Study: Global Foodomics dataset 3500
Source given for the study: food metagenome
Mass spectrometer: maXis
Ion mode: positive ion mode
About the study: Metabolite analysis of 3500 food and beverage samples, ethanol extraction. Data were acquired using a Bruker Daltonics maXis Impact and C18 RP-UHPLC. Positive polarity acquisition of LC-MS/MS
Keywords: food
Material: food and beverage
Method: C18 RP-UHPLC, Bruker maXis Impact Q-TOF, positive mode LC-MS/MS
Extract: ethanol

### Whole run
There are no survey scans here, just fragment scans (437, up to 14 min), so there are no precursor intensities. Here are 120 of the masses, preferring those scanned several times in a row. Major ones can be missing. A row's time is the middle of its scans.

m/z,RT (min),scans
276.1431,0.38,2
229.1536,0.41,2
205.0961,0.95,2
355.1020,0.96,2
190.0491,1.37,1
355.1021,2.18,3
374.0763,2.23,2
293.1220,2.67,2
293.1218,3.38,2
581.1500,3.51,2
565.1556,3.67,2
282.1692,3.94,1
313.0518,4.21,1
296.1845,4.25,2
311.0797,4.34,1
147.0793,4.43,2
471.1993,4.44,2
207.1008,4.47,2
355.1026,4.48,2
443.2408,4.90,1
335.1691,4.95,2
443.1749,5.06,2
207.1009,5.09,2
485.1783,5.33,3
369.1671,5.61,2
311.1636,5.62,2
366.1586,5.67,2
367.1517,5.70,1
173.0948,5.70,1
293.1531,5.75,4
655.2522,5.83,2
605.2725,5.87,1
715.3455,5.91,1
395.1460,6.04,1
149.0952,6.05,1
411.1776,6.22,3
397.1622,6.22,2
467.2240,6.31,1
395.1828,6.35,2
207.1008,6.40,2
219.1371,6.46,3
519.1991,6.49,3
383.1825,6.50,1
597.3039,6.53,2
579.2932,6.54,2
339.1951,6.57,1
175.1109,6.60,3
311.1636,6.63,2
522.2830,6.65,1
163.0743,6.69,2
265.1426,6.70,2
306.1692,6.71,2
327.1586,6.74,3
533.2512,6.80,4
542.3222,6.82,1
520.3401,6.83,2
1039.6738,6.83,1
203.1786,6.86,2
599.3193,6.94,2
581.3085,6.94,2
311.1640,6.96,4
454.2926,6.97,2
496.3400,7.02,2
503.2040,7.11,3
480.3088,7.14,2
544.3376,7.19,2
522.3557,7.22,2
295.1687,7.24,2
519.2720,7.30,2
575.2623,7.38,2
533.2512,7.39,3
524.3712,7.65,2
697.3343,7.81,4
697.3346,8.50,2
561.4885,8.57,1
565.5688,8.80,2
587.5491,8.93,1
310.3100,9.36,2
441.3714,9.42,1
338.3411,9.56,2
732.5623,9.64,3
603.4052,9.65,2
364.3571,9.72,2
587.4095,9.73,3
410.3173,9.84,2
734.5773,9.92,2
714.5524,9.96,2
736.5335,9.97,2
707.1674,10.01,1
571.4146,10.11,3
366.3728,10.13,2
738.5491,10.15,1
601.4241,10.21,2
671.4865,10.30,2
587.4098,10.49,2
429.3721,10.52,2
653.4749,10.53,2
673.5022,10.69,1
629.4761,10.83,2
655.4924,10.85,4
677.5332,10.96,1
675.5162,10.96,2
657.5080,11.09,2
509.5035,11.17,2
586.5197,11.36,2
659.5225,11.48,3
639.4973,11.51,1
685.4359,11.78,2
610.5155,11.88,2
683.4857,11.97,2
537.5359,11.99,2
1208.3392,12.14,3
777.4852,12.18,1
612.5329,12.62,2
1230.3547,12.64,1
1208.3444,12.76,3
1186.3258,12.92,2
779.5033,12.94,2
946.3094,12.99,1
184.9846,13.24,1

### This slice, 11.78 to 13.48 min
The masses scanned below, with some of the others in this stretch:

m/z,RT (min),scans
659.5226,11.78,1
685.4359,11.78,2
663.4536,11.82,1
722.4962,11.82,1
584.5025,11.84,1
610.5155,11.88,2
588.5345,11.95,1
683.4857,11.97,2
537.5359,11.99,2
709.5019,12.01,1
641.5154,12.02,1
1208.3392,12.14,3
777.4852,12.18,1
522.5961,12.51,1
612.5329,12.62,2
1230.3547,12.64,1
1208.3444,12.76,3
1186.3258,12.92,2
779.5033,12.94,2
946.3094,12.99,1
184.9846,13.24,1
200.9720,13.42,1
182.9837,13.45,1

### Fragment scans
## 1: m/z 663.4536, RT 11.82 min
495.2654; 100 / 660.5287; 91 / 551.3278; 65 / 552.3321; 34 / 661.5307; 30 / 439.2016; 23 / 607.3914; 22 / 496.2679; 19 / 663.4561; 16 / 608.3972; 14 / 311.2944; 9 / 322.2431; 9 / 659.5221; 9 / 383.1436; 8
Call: Likely Tris(2,4-di-tert-butylphenyl)phosphate, CC(C)(C)c1ccc(OP(=O)(Oc2ccc(C(C)(C)C)cc2C(C)(C)C)Oc2ccc(C(C)(C)C)cc2C(C)(C)C)c(C(C)(C)C)c1 (C42H63O4P, [M+H]+). Likely class: Organic phosphoric acids and derivatives.
Possible structures for C42H63O4P [M+H]+ (probability):
  Tris(2,4-di-tert-butylphenyl)phosphate, CC(C)(C)c1ccc(OP(=O)(Oc2ccc(C(C)(C)C)cc2C(C)(C)C)Oc2ccc(C(C)(C)C)cc2C(C)(C)C)c(C(C)(C)C)c1 0.80
  none of these 0.20
Peaks:
  663.4561 = precursor
  607.3914 = C38H56O4P+
  551.3278 = C34H48O4P+
  495.2654 = C30H40O4P+
  439.2016 = C26H32O4P+

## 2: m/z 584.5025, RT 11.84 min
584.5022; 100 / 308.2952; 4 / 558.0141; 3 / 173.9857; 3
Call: Best ion formula, uncertain: C36H67NNaO3+. This ion alone may not settle the call.

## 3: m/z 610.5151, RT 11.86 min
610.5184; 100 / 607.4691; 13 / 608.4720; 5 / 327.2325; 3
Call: Composition C38H69NNaO3+; not identified further. This ion alone may not settle the call.

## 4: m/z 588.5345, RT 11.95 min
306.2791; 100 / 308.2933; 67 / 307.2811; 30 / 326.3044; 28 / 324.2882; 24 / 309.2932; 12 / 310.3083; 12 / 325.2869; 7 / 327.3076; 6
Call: Ion C38H70NO3+, likely [M+H]+ of C38H69NO3; structure open.
Possible structures for C38H69NO3 [M+H]+ (probability):
  CCCCCC=CCC=CCCCCCCCC(=O)NCCOC(=O)CCCCCCCC=CCCCCCCCC (in silico) 0.14
  none of these 0.86
Peaks:
  326.3044 = C20H40NO2+
  324.2882 = C20H38NO2+
  310.3083 = C20H40NO+
  308.2933 = C20H38NO+
  306.2791 = C20H36NO+

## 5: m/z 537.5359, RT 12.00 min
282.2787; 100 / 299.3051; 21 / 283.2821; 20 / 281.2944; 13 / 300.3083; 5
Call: [M+H]+ of C34H68N2O2; a weak lead is N-[2-(hexadecanoylamino)ethyl]hexadecanamide, CCCCCCCCCCCCCCCC(=O)NCCNC(=O)CCCCCCCCCCCCCCC or something close to it.
Peaks:
  299.3051 = C18H39N2O+
  282.2787 = C18H36NO+
  281.2944 = C18H37N2+

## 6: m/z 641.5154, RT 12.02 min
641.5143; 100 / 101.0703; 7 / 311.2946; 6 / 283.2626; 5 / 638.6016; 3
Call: Best ion formula, uncertain: C39H70NaO5+. A better scan would help confirm this.
Peaks:
  641.5143 = precursor
  311.2946 = C20H39O2+
  283.2626 = C18H35O2+

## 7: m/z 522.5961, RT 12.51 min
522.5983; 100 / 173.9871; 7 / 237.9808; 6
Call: Composition C36H76N+; not identified further. A better scan would help confirm this.

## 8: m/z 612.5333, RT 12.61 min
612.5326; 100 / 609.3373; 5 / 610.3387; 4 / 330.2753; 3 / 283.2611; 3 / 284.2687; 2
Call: Best ion formula, uncertain: C36H71N2O5+. What was isolated is the M+1 isotope of that ion.

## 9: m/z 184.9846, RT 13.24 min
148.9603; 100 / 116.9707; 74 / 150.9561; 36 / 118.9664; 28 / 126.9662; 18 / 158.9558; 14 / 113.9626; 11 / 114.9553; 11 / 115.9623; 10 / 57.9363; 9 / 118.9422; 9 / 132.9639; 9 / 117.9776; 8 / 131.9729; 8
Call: Likely inorganic or metal-containing ion.

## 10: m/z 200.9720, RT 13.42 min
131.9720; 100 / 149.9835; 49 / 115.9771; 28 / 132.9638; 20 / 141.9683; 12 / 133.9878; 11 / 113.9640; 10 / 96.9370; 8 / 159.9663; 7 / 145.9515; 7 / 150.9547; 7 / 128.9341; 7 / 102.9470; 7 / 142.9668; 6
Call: Likely inorganic or metal-containing ion.

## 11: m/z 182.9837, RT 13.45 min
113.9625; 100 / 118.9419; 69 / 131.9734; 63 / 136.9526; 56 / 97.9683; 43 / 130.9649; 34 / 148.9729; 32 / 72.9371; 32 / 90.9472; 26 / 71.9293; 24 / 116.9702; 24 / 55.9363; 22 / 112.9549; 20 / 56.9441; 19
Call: Likely inorganic or metal-containing ion.

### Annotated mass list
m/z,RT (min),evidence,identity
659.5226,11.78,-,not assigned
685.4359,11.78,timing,"probably [M+Na]+ of the molecule that gives 663.4536 (likely Tris(2,4-di-tert-butylphenyl)phosphate), usually a lab contaminant"
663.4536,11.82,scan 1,"likely Tris(2,4-di-tert-butylphenyl)phosphate, C42H63O4P [M+H]+, usually a lab contaminant"
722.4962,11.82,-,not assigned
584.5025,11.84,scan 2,tentatively C36H67NNaO3+
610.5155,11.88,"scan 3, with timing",probably [M+Na]+ of the molecule that gives 588.5345 (C38H69NO3)
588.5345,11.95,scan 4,probably C38H69NO3 [M+H]+
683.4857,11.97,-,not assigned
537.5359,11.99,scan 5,"tentatively N-[2-(hexadecanoylamino)ethyl]hexadecanamide or an isomer, C34H68N2O2 [M+H]+, usually a lab contaminant"
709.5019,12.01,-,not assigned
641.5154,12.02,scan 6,tentatively C39H70NaO5+
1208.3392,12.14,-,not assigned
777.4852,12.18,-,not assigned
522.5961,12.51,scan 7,probably C36H76N+
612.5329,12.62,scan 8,perhaps an isotope peak of C36H71N2O5+
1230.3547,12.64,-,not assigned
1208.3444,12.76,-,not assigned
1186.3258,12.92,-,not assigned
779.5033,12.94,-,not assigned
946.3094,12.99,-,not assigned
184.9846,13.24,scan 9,probably an inorganic or metal-containing ion
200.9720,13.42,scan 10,probably an inorganic or metal-containing ion
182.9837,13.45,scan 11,probably an inorganic or metal-containing ion

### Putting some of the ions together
- At 11.82 min, 2 masses probably come from one molecule, likely Tris(2,4-di-tert-butylphenyl)phosphate (C42H63O4P), usually a lab contaminant: 663.4536 [M+H]+ and 685.4359 [M+Na]+.
- At 11.95 min, 2 masses probably come from one molecule, C38H69NO3: 588.5345 [M+H]+ and 610.5155 [M+Na]+.